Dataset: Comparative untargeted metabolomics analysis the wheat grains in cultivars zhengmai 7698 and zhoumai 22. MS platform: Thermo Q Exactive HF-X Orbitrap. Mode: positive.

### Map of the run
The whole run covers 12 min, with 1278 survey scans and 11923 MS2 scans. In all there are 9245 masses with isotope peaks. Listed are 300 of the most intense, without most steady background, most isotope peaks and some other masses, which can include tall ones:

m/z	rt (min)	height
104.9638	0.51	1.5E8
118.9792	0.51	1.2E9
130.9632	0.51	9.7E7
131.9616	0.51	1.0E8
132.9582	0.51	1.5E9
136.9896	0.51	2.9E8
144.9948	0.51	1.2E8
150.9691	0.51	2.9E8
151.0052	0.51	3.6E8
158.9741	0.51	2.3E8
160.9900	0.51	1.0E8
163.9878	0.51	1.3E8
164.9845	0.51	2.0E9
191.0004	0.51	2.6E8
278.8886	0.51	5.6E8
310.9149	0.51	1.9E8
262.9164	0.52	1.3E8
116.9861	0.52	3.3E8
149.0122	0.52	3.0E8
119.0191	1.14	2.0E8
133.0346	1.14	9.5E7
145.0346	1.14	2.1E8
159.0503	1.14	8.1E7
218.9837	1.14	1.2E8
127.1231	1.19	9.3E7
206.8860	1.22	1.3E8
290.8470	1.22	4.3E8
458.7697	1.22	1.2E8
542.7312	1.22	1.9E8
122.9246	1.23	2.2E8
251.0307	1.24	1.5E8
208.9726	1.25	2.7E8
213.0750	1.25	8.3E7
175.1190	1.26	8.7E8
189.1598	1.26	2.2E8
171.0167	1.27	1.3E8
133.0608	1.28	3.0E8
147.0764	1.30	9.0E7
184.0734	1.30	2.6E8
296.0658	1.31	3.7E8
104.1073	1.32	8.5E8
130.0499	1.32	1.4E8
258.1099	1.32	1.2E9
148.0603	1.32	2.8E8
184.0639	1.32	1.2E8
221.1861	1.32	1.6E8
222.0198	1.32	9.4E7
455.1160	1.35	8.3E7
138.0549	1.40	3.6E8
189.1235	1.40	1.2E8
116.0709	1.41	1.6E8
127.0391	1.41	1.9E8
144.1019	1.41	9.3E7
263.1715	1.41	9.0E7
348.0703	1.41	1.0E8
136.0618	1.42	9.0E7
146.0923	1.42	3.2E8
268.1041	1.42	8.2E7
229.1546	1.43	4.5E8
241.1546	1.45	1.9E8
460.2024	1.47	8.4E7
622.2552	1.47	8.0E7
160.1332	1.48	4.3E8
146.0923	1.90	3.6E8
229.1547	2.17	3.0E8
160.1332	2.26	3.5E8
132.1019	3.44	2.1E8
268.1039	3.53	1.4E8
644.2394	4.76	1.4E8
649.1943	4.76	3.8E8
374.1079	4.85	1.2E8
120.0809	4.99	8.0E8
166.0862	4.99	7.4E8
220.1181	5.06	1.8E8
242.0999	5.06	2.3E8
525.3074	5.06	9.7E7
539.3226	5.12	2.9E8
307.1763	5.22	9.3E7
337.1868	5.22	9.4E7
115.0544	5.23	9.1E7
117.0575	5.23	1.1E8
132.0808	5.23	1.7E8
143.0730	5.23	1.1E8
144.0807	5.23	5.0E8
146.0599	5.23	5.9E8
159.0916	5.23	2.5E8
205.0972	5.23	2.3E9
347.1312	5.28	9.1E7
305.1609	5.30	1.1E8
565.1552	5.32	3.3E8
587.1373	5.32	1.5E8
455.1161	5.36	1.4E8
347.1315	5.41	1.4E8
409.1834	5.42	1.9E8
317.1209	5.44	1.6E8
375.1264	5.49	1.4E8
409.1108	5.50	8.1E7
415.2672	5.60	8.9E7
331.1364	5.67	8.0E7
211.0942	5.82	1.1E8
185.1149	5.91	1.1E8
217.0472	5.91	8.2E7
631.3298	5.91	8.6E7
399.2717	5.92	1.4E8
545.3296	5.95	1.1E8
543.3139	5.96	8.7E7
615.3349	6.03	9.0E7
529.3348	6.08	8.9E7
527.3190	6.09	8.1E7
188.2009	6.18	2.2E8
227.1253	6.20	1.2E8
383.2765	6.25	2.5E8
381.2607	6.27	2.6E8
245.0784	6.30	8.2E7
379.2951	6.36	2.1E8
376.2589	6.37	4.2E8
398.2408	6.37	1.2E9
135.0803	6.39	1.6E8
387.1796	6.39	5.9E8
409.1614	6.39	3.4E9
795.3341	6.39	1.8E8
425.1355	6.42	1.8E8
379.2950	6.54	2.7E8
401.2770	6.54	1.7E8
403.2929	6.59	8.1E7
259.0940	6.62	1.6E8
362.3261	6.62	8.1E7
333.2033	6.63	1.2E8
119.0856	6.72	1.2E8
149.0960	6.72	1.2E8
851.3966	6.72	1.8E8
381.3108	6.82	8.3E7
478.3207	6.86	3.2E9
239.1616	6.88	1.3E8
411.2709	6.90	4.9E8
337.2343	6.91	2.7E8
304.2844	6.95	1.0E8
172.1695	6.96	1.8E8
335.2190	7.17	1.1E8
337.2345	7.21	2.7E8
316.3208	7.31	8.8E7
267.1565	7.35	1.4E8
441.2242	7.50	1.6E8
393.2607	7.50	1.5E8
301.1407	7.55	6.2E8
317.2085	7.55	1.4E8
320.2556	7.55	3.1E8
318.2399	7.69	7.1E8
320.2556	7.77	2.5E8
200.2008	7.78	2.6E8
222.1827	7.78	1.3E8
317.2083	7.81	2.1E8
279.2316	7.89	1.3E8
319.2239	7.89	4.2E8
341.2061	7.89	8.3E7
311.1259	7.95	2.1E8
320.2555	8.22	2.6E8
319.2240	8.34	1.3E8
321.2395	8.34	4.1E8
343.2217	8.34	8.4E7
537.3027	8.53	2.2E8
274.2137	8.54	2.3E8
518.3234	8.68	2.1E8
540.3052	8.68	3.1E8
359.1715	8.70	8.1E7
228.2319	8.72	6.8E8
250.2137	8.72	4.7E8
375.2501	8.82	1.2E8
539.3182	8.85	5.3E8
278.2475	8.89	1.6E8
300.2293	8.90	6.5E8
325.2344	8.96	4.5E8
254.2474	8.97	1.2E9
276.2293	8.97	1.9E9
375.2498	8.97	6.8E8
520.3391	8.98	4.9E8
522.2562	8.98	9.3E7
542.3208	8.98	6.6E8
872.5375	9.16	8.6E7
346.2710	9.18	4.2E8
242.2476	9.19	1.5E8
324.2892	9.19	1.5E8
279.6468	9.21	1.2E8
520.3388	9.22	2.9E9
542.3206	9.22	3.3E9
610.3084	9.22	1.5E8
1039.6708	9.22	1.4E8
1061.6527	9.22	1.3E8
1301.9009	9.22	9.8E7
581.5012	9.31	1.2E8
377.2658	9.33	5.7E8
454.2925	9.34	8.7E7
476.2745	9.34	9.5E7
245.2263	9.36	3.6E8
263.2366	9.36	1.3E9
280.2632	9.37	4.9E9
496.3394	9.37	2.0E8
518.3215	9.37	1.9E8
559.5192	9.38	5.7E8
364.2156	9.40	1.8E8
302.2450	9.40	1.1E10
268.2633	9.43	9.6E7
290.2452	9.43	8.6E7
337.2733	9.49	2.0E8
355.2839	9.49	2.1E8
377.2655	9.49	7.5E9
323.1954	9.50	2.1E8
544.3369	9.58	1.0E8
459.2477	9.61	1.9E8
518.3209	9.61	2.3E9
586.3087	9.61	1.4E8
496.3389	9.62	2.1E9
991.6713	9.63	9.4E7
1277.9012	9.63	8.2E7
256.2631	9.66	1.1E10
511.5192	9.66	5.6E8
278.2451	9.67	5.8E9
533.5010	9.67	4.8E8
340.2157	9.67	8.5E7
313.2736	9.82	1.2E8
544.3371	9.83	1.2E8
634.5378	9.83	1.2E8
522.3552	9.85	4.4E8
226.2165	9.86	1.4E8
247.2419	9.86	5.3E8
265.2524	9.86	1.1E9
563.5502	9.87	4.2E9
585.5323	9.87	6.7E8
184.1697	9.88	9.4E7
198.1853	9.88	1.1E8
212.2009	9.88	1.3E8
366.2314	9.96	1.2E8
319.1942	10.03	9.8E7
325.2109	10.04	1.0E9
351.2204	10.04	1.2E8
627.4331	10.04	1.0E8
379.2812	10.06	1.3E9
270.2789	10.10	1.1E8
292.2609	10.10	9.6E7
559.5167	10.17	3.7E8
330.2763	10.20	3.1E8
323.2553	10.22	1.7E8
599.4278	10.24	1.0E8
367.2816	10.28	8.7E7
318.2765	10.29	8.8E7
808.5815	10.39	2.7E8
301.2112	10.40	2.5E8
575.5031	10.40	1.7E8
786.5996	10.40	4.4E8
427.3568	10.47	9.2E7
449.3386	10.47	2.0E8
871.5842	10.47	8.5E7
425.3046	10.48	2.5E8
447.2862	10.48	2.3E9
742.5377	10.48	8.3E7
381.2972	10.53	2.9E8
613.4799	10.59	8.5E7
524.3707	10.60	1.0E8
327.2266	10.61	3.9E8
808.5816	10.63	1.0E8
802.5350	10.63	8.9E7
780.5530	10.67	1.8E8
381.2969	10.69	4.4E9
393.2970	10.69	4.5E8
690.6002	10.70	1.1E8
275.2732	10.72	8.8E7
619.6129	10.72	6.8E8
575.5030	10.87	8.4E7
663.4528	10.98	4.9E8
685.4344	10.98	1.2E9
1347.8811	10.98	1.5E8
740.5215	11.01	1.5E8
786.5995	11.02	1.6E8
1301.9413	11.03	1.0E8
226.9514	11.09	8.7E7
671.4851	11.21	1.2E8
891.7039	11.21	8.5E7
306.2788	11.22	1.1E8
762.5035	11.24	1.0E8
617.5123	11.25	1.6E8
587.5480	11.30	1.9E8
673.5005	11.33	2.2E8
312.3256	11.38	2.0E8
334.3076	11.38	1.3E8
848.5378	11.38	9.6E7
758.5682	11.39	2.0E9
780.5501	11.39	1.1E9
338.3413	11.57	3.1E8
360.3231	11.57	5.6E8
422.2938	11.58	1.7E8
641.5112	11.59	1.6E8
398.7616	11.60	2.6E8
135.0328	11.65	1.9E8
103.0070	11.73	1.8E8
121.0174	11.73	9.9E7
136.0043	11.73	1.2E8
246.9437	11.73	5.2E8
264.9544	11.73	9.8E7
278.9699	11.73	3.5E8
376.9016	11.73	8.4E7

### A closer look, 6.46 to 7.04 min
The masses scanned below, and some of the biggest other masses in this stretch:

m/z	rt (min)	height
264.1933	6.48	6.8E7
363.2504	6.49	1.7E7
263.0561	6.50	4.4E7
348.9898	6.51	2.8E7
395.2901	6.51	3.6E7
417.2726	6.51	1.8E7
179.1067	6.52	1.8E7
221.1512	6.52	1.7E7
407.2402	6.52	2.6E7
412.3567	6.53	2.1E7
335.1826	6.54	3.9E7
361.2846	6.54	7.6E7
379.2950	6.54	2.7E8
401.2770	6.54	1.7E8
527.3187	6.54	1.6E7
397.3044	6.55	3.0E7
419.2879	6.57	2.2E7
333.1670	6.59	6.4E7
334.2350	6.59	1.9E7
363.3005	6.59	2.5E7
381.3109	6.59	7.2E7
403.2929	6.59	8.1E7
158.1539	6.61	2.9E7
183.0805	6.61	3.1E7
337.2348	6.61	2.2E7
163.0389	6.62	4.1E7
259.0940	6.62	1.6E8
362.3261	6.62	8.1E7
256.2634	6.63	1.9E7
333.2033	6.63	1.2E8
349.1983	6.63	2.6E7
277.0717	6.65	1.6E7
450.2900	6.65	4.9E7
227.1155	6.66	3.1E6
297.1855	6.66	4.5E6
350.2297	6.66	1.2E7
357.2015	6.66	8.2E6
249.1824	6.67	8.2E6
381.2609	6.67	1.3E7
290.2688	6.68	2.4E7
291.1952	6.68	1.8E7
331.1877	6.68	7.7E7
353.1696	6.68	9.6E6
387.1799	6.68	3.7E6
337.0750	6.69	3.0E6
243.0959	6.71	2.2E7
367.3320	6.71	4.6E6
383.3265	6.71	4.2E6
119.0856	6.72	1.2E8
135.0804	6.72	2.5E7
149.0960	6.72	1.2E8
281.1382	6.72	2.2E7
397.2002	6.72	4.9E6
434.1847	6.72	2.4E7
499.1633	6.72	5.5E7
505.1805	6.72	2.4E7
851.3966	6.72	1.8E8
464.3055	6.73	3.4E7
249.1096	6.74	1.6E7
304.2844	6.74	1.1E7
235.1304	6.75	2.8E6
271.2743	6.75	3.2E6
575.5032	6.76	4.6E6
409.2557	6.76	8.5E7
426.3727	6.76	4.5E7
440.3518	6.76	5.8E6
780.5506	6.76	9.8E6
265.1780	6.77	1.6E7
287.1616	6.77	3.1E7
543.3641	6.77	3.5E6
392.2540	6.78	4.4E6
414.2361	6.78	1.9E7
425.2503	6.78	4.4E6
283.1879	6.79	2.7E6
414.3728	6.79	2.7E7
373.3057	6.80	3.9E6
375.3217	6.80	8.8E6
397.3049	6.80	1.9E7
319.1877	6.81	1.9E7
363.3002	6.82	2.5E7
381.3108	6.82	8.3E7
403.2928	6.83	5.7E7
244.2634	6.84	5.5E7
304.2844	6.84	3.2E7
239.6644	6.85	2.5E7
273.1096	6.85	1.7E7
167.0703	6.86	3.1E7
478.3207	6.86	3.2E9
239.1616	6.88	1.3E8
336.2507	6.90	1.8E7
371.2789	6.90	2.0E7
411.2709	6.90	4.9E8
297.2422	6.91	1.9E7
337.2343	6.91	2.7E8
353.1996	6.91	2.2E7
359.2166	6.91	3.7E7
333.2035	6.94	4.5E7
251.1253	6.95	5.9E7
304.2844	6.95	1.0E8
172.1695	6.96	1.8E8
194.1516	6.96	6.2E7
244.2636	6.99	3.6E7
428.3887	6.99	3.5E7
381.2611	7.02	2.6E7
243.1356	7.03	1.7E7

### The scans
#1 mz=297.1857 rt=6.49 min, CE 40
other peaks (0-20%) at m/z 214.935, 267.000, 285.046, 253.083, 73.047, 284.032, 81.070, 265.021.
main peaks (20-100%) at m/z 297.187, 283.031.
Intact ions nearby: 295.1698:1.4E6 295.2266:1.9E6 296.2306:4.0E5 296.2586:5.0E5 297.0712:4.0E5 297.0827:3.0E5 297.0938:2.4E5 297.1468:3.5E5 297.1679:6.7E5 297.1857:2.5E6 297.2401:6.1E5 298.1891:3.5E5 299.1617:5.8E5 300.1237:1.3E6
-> Small ions: 81.070 C6H9+. The spectrum may be mixed.

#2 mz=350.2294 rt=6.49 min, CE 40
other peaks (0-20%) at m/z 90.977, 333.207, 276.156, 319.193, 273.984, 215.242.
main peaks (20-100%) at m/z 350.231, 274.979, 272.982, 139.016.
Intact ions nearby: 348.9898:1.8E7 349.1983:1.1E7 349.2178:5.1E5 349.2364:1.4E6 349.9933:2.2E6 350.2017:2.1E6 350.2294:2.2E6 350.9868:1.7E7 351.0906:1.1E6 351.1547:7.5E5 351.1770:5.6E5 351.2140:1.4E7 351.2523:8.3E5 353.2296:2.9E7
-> No annotation. The spectrum may be mixed.

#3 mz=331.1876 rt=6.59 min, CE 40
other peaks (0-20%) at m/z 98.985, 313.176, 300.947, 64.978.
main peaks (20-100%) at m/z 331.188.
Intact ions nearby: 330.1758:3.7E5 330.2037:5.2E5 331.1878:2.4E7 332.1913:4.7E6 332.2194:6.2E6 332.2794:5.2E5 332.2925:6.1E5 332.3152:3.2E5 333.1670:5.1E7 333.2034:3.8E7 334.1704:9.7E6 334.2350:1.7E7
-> Best ion formula, uncertain: C18H28NaO4+. This scan alone may not settle the call.

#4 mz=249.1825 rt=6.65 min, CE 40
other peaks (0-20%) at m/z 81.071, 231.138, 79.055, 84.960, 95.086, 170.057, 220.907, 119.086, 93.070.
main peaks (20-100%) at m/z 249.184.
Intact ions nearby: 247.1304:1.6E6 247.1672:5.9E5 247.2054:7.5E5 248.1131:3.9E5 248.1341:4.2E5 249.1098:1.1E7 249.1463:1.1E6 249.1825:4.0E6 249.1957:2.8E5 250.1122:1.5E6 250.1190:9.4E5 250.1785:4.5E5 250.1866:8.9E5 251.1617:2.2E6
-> Small ions: 95.086 C7H11+, 81.071 C6H9+. The spectrum may be mixed.

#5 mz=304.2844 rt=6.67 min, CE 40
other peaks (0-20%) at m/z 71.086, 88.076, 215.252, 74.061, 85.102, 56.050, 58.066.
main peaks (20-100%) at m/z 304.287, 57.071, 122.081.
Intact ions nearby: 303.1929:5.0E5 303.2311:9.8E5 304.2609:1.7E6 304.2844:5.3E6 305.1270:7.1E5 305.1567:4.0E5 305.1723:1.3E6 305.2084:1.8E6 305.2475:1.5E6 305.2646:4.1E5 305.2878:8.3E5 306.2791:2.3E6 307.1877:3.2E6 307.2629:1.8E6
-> C17H38NO3+; most likely C17H37NO3 as [M+H]+. No structure assigned. (p = 0.79). Class: Organonitrogen compounds.
Peak formulas, by exact mass:
  56.050: C3H6N+
  57.071: C4H9+
  58.066: C3H8N+
  71.086: C5H11+
  74.061: C3H8NO+
  85.102: C6H13+
  88.076: C4H10NO+
  122.081: C4H12NO3+
  304.287: C17H38NO3+ precursor
Candidates for C17H37NO3 [M+H]+, with the chance of each:
  N,N-bis(2-hydroxyethyl)tridecan-1-amine oxide, CCCCCCCCCCCCC[N+]([O-])(CCO)CCO, p=0.49
  other, p=0.51

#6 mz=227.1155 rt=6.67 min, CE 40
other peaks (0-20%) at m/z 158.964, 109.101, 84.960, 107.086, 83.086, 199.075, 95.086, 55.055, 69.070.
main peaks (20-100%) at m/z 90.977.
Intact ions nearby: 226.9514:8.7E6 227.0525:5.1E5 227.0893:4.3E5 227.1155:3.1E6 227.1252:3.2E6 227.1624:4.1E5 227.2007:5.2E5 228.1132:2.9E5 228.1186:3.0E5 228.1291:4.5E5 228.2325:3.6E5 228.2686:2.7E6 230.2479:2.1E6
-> Composition C12H16N2NaO+; not identified further. This ion alone may not settle the call. Much of the strong signal is not assigned to this ion. The spectrum may be mixed.

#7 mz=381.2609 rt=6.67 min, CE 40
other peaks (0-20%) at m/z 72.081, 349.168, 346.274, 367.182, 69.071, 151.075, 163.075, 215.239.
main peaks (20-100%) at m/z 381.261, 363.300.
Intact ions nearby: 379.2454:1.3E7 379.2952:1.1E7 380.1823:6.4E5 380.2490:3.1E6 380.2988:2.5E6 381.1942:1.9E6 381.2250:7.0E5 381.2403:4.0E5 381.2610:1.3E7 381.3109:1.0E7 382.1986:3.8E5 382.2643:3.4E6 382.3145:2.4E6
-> Small ions: 72.081 C4H10N+, 69.071 C5H9+. The spectrum may be mixed.

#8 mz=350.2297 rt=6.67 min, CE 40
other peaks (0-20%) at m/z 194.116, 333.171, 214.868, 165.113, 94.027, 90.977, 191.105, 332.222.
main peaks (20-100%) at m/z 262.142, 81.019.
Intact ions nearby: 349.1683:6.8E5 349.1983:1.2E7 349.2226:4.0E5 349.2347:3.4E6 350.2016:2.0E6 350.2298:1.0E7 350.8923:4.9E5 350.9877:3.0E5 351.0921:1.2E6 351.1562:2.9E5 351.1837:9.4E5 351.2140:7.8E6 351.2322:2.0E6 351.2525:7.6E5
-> Candidate ion formulas, none certain: C18H33NNaO4+ 0.10.

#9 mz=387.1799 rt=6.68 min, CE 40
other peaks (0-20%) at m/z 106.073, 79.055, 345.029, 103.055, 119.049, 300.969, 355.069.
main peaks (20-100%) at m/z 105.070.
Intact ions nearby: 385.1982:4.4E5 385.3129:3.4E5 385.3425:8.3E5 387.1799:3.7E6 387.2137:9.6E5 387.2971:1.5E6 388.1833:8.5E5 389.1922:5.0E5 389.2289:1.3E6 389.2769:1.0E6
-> Tentatively Cc1ccc(C2OC3COC(c4ccc(C)cc4)OC3C(C(O)CO)O2)cc1 (C22H26O6, [M+H]+). (p = 0.59).
Peak formulas, by exact mass:
  105.070: C8H9+
Candidates for C22H26O6 [M+H]+, with the chance of each:
  Cc1ccc(C2OC3COC(c4ccc(C)cc4)OC3C(C(O)CO)O2)cc1, p=0.59
  other, p=0.41

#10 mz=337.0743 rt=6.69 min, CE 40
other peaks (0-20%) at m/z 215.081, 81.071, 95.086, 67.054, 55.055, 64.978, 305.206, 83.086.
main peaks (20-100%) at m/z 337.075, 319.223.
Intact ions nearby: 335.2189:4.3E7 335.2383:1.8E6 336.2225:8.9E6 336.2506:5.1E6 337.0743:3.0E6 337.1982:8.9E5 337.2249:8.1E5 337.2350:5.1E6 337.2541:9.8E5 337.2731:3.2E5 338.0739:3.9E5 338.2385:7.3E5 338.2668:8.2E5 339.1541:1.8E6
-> Small ions: 95.086 C7H11+, 83.086 C6H11+, 81.071 C6H9+, 67.054 C5H7+, 55.055 C4H7+. The spectrum may be mixed.

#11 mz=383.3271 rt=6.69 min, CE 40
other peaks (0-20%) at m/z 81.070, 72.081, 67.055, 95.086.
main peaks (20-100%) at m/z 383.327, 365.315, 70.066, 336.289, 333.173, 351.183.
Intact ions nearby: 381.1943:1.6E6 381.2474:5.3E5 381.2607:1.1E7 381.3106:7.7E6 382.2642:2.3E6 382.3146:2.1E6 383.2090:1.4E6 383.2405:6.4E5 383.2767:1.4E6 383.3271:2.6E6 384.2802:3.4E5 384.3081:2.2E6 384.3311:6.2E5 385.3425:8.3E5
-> C22H43N2O3+; most likely C22H42N2O3 as [M+H]+. No structure assigned. (p = 0.82) The spectrum may be mixed.
Peak formulas, by exact mass:
  67.055: C5H7+
  70.066: C4H8N+
  72.081: C4H10N+
  81.070: C6H9+
  95.086: C7H11+
  336.289: C21H38NO2+
  365.315: C22H41N2O2+
  383.327: C22H43N2O3+ precursor

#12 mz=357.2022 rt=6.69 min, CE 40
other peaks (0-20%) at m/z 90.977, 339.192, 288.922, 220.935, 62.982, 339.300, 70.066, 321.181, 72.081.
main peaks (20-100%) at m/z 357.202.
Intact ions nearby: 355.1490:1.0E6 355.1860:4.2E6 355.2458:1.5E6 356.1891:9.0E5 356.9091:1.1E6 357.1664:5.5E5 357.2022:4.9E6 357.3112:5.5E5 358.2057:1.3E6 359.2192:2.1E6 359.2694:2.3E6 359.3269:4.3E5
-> Losses from the precursor: H2O to 339.192, 2 H2O to 321.181. Small ions: 72.081 C4H10N+, 70.066 C4H8N+. Commonly read as 70.066 (proline immonium), though other structures fit.

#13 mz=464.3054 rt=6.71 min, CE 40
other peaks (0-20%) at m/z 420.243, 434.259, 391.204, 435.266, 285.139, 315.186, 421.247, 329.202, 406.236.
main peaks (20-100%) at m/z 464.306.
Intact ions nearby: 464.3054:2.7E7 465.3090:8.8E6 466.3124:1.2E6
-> Best ion formula, uncertain: C32H38N3+. (p = 0.51).
Peak formulas, by exact mass:
  285.139: C20H17N2+
  315.186: C22H23N2+
  329.202: C23H25N2+
  420.243: C29H30N3+
  434.259: C30H32N3+
  435.266: C30H33N3+•
  464.306: C32H38N3+ precursor

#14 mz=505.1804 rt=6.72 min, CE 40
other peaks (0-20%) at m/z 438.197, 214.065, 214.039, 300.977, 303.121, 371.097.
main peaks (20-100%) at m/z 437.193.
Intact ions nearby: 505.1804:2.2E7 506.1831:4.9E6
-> No annotation.

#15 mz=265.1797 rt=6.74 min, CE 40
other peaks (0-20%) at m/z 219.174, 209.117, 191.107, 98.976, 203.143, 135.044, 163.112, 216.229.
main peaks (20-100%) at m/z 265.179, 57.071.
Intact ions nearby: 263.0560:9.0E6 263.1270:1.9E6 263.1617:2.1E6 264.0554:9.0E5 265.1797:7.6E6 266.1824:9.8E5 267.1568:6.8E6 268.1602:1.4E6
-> Composition C16H25O3+; not identified further. (p = 1.00).
Peak formulas, by exact mass:
  57.071: C4H9+
  135.044: C8H7O2+
  163.112: C11H15O+
  191.107: C12H15O2+
  203.143: C14H19O+
  209.117: C12H17O3+
  219.174: C15H23O+
  265.179: C16H25O3+ precursor

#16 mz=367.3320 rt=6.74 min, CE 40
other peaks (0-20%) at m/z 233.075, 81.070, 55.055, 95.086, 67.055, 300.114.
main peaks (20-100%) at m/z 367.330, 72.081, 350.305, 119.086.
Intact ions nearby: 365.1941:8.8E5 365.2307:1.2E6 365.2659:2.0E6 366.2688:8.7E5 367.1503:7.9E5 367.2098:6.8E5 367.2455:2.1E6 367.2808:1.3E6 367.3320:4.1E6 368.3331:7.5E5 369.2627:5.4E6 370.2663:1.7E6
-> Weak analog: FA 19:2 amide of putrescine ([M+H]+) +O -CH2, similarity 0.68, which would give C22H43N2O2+. Candidate ion formulas, none certain: C22H43N2O2+ 0.96. If right, neutral C22H42N2O2, [M+H]+. If C22H43N2O2+: assigned ions: 350.305 C22H40NO2+, 119.086 C9H11+, 95.086 C7H11+, 81.070 C6H9+, 72.081 C4H10N+, 67.055 C5H7+, 55.055 C4H7+. Losses from the precursor: NH3 to 350.305. The spectrum may be mixed.

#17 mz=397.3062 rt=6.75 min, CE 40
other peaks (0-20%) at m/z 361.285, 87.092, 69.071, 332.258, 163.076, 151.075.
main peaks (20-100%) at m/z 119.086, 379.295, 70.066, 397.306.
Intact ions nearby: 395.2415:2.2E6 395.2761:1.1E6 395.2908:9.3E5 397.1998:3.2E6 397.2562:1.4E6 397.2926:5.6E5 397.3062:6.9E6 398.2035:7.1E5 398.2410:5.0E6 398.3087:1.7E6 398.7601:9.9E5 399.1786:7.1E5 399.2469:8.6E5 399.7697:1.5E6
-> Best ion formula, uncertain: C22H41N2O4+. This scan alone may not settle the call. (p = 0.72).
Peak formulas, by exact mass:
  69.071: C5H9+
  70.066: C4H8N+
  87.092: C4H11N2+
  119.086: C9H11+
  151.075: C9H11O2+
  163.076: C10H11O2+
  332.258: C21H34NO2+
  361.285: C22H37N2O2+
  379.295: C22H39N2O3+
  397.306: C22H41N2O4+ precursor

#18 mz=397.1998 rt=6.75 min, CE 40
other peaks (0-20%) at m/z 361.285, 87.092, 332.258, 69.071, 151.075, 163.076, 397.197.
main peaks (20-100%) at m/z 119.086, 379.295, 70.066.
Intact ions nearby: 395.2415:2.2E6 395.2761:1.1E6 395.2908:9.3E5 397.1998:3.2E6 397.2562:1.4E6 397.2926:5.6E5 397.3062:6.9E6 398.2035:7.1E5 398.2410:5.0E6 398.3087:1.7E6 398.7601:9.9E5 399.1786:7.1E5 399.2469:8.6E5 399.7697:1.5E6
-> Small ions: 119.086 C9H11+, 87.092 C4H11N2+, 70.066 C4H8N+, 69.071 C5H9+. Commonly read as 70.066 (proline immonium), though other structures fit. The spectrum may be mixed.

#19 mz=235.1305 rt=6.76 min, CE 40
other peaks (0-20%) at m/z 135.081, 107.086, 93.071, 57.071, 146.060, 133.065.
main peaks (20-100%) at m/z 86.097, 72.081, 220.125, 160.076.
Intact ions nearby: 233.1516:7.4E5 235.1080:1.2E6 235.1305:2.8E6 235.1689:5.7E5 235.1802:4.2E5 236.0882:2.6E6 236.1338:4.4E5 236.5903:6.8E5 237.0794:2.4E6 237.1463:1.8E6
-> Small ions: 107.086 C8H11+, 93.071 C7H9+, 86.097 C5H12N+, 72.081 C4H10N+, 57.071 C4H9+. Commonly read as 86.097 (leucine or isoleucine immonium), though other structures fit.

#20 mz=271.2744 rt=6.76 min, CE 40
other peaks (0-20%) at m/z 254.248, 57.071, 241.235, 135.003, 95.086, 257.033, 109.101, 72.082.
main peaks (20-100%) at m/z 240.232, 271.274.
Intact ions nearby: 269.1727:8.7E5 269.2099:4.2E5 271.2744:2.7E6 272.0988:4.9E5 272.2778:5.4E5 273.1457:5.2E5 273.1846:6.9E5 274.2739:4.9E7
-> [M+H]+ of C16H34N2O; a weak lead is N-[3-(methylamino)propyl]dodecanamide, CCCCCCCCCCCC(=O)NCCCNC or something close to it. (p = 0.60).
Peak formulas, by exact mass:
  57.071: C4H9+
  72.082: C4H10N+
  95.086: C7H11+
  109.101: C8H13+
  240.232: C15H30NO+
  254.248: C16H32NO+
  271.274: C16H35N2O+ precursor

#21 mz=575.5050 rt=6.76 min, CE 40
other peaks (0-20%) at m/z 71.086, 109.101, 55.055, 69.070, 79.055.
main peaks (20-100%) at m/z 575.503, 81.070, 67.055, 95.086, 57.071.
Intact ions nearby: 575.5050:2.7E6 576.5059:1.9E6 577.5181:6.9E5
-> Composition C37H67O4+; not identified further. (p = 1.00).
Peak formulas, by exact mass:
  55.055: C4H7+
  57.071: C4H9+
  67.055: C5H7+
  69.070: C5H9+
  71.086: C5H11+
  79.055: C6H7+
  81.070: C6H9+
  95.086: C7H11+
  109.101: C8H13+
  575.503: C37H67O4+ precursor

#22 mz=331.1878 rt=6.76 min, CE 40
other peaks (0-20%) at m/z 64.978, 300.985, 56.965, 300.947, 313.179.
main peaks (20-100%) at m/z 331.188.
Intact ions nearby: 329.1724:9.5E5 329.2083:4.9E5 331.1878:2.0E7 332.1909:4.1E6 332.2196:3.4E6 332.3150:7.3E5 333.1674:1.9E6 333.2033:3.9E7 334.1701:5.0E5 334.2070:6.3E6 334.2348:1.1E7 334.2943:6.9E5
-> Best ion formula, uncertain: C18H28NaO4+. This scan alone may not settle the call.

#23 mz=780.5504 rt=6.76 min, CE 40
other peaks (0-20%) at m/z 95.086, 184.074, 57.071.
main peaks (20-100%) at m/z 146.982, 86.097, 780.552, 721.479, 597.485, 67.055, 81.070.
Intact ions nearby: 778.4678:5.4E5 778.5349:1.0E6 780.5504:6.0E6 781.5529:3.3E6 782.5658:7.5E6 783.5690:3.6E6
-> C42H80NNaO8P+; most likely C42H80NO8P as [M+Na]+. No structure assigned. (p = 0.90). Class: Glycerophospholipids.
Peak formulas, by exact mass:
  57.071: C4H9+
  67.055: C5H7+
  81.070: C6H9+
  86.097: C5H12N+
  95.086: C7H11+
  146.982: C2H5NaO4P+
  721.479: C39H71NaO8P+
  780.552: C42H80NNaO8P+ precursor

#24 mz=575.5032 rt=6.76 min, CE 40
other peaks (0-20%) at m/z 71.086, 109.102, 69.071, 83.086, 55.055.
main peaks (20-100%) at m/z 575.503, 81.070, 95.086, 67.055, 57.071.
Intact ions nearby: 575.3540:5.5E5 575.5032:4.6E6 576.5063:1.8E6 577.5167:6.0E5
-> C37H67O4+; most likely C37H68O5 as [M+H-H2O]+. No structure assigned. (p = 0.94). Class: Glycerolipids.
Peak formulas, by exact mass:
  55.055: C4H7+
  57.071: C4H9+
  67.055: C5H7+
  69.071: C5H9+
  71.086: C5H11+
  81.070: C6H9+
  83.086: C6H11+
  95.086: C7H11+
  109.102: C8H13+
  575.503: C37H67O4+ precursor

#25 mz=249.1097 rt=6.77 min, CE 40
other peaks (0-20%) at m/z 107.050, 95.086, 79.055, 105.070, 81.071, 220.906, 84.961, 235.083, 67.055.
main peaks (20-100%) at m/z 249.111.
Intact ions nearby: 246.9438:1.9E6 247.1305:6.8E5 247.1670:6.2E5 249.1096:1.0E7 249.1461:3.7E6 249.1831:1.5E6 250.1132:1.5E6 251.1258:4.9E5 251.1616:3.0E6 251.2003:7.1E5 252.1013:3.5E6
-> Small ions: 107.050 C7H7O+, 105.070 C8H9+, 95.086 C7H11+, 81.071 C6H9+, 79.055 C6H7+, 67.055 C5H7+.

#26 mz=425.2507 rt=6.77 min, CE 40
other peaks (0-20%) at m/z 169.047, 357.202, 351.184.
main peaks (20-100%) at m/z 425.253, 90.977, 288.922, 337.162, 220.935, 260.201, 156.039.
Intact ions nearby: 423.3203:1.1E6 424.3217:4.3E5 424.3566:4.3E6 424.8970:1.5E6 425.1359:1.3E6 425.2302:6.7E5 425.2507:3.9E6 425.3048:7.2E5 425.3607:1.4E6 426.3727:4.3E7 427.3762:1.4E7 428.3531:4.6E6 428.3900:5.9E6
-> No confident match or formula. The spectrum may be mixed.

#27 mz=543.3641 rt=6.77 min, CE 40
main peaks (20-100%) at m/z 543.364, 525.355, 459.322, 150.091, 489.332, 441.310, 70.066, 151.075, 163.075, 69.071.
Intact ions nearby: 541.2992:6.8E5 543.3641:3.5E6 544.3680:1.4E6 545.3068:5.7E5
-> Best ion formula, uncertain: C28H51N2O8+. (p = 0.74).
Peak formulas, by exact mass:
  69.071: C5H9+
  70.066: C4H8N+
  150.091: C9H12NO+
  151.075: C9H11O2+
  163.075: C10H11O2+
  441.310: C24H43NO6+•
  459.322: C27H43N2O4+
  489.332: C28H45N2O5+
  525.355: C28H49N2O7+
  543.364: C28H51N2O8+ precursor

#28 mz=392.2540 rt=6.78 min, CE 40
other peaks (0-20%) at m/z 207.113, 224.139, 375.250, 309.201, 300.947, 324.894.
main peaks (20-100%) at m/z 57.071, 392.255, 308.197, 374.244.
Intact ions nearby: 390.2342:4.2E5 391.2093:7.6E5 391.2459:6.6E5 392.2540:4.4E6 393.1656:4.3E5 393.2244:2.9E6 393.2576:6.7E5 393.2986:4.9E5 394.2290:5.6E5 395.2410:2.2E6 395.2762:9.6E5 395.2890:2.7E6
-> C21H34N3O4+; most likely C21H33N3O4 as [M+H]+. No structure assigned. (p = 0.75).
Peak formulas, by exact mass:
  57.071: C4H9+
  207.113: C11H15N2O2+
  224.139: C11H18N3O2+
  308.197: C16H26N3O3+
  374.244: C21H32N3O3+
  392.255: C21H34N3O4+ precursor
Candidates for C21H33N3O4 [M+H]+, with the chance of each:
  CC(C)(C)C(=O)Nc1cc(NC(=O)C(C)(C)C)c(O)c(NC(=O)C(C)(C)C)c1 (in silico), p=0.19
  other, p=0.81

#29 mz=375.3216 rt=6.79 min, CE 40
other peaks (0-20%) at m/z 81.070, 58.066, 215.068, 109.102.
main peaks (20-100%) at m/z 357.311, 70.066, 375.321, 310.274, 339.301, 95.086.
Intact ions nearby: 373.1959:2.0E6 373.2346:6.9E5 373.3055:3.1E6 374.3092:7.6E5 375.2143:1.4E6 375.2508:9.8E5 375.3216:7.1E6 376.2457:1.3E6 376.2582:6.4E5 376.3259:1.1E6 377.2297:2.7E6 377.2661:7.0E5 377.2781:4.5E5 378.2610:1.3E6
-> Best ion formula, uncertain: C20H43N2O4+. (p = 0.74).
Peak formulas, by exact mass:
  58.066: C3H8N+
  70.066: C4H8N+
  81.070: C6H9+
  95.086: C7H11+
  109.102: C8H13+
  310.274: C19H36NO2+
  339.301: C20H39N2O2+
  357.311: C20H41N2O3+
  375.321: C20H43N2O4+ precursor

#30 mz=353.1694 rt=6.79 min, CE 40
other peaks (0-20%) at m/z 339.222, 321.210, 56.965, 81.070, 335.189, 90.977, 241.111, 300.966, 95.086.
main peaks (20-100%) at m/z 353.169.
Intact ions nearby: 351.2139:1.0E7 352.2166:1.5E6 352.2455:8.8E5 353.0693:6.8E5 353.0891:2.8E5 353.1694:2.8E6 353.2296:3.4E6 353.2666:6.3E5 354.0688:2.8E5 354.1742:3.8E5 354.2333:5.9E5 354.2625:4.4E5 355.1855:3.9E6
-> Small ions: 95.086 C7H11+, 81.070 C6H9+. The spectrum may be mixed.

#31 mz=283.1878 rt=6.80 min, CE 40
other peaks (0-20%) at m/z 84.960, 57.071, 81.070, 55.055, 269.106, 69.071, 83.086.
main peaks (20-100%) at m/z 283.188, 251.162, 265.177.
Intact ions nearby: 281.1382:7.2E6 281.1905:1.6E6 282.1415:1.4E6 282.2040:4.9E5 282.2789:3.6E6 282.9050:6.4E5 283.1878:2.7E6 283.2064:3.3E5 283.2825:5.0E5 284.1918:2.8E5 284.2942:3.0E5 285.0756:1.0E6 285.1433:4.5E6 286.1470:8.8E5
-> C14H28NaO4+; most likely C14H28O4 as [M+Na]+. No structure assigned. (p = 0.91).
Peak formulas, by exact mass:
  55.055: C4H7+
  57.071: C4H9+
  69.071: C5H9+
  81.070: C6H9+
  83.086: C6H11+
  251.162: C13H24NaO3+
  265.177: C14H26NaO3+
  283.188: C14H28NaO4+ precursor

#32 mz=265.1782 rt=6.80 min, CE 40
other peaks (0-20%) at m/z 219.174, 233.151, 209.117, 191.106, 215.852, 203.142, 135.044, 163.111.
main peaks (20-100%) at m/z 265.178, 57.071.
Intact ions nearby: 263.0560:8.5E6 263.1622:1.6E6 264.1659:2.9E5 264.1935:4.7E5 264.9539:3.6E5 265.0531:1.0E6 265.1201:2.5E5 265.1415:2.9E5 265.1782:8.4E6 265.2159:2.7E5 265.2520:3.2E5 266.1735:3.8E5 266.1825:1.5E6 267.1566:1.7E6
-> Best ion formula, uncertain: C14H26NaO3+. (p = 0.63).
Peak formulas, by exact mass:
  57.071: C4H9+
  163.111: C11H15O+
  233.151: C13H22NaO2+
  265.178: C14H26NaO3+ precursor

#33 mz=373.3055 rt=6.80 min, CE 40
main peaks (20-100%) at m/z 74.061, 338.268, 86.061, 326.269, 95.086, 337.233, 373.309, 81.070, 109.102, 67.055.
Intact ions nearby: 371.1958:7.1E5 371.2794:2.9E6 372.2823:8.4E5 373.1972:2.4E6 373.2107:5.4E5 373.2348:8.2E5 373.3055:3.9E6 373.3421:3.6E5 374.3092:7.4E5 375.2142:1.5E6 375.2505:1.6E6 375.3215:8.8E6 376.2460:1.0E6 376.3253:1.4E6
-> C20H41N2O4+; most likely C20H40N2O4 as [M+H]+. No structure assigned. This ion alone may not settle the call. (p = 0.75) The spectrum may be mixed.
Peak formulas, by exact mass:
  67.055: C5H7+
  74.061: C3H8NO+
  81.070: C6H9+
  86.061: C4H8NO+
  95.086: C7H11+
  109.102: C8H13+
  326.269: C19H36NO3+
  338.268: C20H36NO3+
  373.309: C20H41N2O4+ precursor

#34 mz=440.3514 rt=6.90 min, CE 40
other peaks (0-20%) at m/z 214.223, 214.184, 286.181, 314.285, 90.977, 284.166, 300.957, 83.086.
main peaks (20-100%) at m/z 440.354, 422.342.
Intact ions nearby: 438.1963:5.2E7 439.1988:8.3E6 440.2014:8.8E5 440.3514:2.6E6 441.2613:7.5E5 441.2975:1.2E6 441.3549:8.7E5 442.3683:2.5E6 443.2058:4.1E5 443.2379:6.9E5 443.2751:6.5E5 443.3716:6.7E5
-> Best ion formula, uncertain: C29H46NO2+. (p = 0.57).
Peak formulas, by exact mass:
  83.086: C6H11+
  284.166: C18H22NO2+
  286.181: C18H24NO2+
  314.285: C22H36N+
  422.342: C29H44NO+
  440.354: C29H46NO2+ precursor

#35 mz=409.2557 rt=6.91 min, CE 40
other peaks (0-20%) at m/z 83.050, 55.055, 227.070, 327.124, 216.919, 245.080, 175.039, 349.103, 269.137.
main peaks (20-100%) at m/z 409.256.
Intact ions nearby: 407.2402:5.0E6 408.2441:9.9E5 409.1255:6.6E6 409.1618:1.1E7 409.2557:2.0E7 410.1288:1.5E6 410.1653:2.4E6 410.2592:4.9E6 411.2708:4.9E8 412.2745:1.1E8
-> Best ion formula, uncertain: C21H38NaO6+. This ion alone may not settle the call. (p = 0.87).
Peak formulas, by exact mass:
  55.055: C4H7+
  83.050: C5H7O+
  269.137: C12H22NaO5+
  409.256: C21H38NaO6+ precursor

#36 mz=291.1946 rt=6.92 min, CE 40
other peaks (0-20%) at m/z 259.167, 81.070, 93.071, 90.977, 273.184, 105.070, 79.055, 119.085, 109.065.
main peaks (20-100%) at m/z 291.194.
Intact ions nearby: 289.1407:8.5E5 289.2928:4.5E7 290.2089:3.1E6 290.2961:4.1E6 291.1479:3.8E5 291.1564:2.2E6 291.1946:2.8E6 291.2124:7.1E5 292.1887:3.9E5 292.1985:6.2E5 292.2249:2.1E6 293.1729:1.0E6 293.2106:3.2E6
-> Losses from the precursor: H2O to 273.184. Small ions: 119.085 C9H11+, 109.065 C7H9O+, 105.070 C8H9+, 93.071 C7H9+, 81.070 C6H9+, 79.055 C6H7+. The spectrum may be mixed.

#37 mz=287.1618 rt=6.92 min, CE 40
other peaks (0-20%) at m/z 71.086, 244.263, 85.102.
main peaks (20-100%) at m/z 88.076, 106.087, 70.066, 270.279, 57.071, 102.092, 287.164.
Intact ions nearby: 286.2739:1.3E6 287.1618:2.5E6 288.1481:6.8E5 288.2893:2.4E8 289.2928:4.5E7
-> Small ions: 106.087 C4H12NO2+, 102.092 C5H12NO+, 88.076 C4H10NO+, 85.102 C6H13+, 71.086 C5H11+, 70.066 C4H8N+, 57.071 C4H9+. Commonly read as 70.066 (proline immonium), though other structures fit.

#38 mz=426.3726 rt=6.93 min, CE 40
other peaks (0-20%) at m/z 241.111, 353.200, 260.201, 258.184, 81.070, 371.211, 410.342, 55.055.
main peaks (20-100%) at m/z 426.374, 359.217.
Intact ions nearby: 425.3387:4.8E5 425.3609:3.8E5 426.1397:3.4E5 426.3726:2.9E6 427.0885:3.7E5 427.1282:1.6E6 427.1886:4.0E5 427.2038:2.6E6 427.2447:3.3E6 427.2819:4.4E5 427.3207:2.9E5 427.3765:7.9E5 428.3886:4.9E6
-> Best ion formula, uncertain: C29H48NO+. This scan alone may not settle the call.

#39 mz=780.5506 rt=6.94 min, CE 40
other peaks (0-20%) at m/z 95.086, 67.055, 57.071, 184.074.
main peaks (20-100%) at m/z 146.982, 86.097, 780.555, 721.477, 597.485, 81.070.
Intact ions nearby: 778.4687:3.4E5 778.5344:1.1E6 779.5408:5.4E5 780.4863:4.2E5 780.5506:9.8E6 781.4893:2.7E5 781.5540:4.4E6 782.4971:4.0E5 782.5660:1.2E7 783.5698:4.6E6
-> C42H80NNaO8P+; most likely C42H80NO8P as [M+Na]+. No structure assigned. (p = 0.89). Class: Glycerophospholipids.
Peak formulas, by exact mass:
  57.071: C4H9+
  67.055: C5H7+
  81.070: C6H9+
  86.097: C5H12N+
  95.086: C7H11+
  146.982: C2H5NaO4P+
  721.477: C39H71NaO8P+
  780.555: C42H80NNaO8P+ precursor

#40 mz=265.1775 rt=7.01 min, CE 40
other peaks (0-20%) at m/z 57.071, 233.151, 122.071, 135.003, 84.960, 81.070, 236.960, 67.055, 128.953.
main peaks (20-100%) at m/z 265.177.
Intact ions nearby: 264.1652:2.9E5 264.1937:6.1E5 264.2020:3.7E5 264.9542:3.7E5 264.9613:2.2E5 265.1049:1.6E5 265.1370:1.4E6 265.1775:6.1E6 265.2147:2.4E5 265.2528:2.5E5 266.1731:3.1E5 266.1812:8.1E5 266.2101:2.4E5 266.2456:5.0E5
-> Best ion formula, uncertain: C14H26NaO3+. (p = 0.81).
Peak formulas, by exact mass:
  57.071: C4H9+
  67.055: C5H7+
  81.070: C6H9+
  233.151: C13H22NaO2+
  265.177: C14H26NaO3+ precursor

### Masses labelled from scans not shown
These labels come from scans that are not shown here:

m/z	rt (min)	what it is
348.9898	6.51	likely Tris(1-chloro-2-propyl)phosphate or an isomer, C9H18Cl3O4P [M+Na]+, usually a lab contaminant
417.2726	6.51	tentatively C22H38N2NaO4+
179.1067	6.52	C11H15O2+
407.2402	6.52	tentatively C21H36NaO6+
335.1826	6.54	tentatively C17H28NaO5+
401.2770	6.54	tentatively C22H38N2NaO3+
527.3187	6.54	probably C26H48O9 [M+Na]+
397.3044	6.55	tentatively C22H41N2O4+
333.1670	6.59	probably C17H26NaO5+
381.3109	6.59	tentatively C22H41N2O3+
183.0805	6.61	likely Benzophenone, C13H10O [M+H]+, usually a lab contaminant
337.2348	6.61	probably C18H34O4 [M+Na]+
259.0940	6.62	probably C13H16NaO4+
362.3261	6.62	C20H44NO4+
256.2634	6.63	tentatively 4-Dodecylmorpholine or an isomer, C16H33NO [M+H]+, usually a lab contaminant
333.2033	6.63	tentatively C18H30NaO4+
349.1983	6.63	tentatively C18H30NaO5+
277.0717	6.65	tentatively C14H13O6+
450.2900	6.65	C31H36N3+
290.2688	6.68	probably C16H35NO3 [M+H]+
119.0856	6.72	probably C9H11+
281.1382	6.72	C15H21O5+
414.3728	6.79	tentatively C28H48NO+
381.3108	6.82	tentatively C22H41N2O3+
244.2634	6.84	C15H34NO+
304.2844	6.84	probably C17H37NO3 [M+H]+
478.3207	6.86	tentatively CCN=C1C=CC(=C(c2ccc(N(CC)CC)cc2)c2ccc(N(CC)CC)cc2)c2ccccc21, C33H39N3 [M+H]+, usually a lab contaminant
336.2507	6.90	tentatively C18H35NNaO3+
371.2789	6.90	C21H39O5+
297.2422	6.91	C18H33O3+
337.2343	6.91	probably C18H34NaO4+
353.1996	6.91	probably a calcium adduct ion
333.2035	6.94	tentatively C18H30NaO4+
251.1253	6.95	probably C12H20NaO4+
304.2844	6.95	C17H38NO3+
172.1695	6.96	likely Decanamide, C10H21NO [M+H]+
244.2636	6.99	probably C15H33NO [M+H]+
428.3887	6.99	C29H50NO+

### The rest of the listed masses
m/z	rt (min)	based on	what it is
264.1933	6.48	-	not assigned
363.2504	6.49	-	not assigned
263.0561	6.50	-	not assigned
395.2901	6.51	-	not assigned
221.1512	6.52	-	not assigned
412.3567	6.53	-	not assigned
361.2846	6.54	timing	probably [M+H-2H2O]+ of the molecule that gives 397.3044 (tentatively C22H40N2O4)
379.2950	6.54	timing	probably [M+H-H2O]+ of the molecule that gives 397.3044 (tentatively C22H40N2O4)
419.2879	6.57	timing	probably [M+Na]+ of the molecule that gives 397.3044 (tentatively C22H40N2O4)
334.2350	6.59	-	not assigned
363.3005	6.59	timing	probably [M+H-H2O]+ of the molecule that gives 381.3109 (tentatively C22H40N2O3)
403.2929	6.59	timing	probably [M+Na]+ of the molecule that gives 381.3109 (tentatively C22H40N2O3)
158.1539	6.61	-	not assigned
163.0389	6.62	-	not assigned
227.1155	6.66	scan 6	probably C12H16N2NaO+ (the spectrum may be mixed)
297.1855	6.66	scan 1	not assigned
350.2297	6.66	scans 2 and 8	not assigned
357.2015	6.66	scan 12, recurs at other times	not assigned (perhaps background, or a peak's tail)
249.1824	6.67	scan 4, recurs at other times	not assigned (perhaps background, or a peak's tail)
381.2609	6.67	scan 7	not assigned
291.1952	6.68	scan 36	not assigned
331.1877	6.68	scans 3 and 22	tentatively C18H28NaO4+
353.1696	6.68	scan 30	not assigned
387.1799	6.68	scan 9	tentatively Cc1ccc(C2OC3COC(c4ccc(C)cc4)OC3C(C(O)CO)O2)cc1, C22H26O6 [M+H]+
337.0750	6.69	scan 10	not assigned
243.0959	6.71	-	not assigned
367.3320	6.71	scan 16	not assigned
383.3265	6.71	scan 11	probably C22H42N2O3 [M+H]+ (the spectrum may be mixed)
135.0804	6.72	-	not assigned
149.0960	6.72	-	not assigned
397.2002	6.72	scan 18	not assigned
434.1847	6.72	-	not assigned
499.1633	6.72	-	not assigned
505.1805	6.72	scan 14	not assigned
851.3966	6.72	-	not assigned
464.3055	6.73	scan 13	tentatively C32H38N3+
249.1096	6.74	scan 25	not assigned
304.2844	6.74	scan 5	probably C17H37NO3 [M+H]+
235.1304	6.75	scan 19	not assigned
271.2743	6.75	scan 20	tentatively N-[3-(methylamino)propyl]dodecanamide or an isomer, C16H34N2O [M+H]+, usually a lab contaminant
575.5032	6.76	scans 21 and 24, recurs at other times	probably C37H68O5 [M+H-H2O]+ (perhaps background, or a peak's tail)
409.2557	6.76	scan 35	tentatively C21H38NaO6+
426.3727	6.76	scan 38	tentatively C29H48NO+
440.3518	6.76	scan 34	tentatively C29H46NO2+
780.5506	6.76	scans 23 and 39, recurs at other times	probably C42H80NO8P [M+Na]+ (perhaps background, or a peak's tail)
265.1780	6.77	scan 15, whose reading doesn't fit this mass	not assigned
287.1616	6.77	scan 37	not assigned
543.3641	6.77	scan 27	tentatively C28H51N2O8+
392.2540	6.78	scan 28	probably C21H33N3O4 [M+H]+
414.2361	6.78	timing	probably [M+Na]+ of the molecule that gives 392.2540 (C21H33N3O4)
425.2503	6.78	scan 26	not assigned
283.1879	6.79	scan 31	probably C14H28O4 [M+Na]+
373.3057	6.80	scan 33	probably C20H40N2O4 [M+H]+ (the spectrum may be mixed)
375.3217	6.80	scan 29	tentatively C20H43N2O4+
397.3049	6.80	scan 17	tentatively C22H41N2O4+
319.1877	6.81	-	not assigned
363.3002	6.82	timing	probably [M+H-H2O]+ of the molecule that gives 381.3108 (tentatively C22H40N2O3)
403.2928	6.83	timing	probably [M+Na]+ of the molecule that gives 381.3108 (tentatively C22H40N2O3)
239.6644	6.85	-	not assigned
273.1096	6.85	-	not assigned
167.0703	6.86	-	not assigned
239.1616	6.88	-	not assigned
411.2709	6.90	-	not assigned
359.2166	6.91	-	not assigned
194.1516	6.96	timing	probably [M+Na]+ of the molecule that gives 172.1695 (likely Decanamide)
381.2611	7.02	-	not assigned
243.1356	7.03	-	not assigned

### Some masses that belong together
- At 6.55 min, 4 masses probably come from one molecule, C22H40N2O4: 397.3044 [M+H]+, 419.2879 [M+Na]+, 379.2950 [M+H-H2O]+ and 361.2846 [M+H-2H2O]+.
- At 6.59 min, 3 masses probably come from one molecule, C22H40N2O3: 381.3109 [M+H]+, 403.2929 [M+Na]+ and 363.3005 [M+H-H2O]+.
- At 6.78 min, 2 masses probably come from one molecule, C21H33N3O4: 392.2540 [M+H]+ and 414.2361 [M+Na]+.
- At 6.82 min, 3 masses probably come from one molecule, C22H40N2O3: 381.3108 [M+H]+, 403.2928 [M+Na]+ and 363.3002 [M+H-H2O]+.
- At 6.96 min, 2 masses probably come from one molecule, likely Decanamide (C10H21NO): 172.1695 [M+H]+ and 194.1516 [M+Na]+.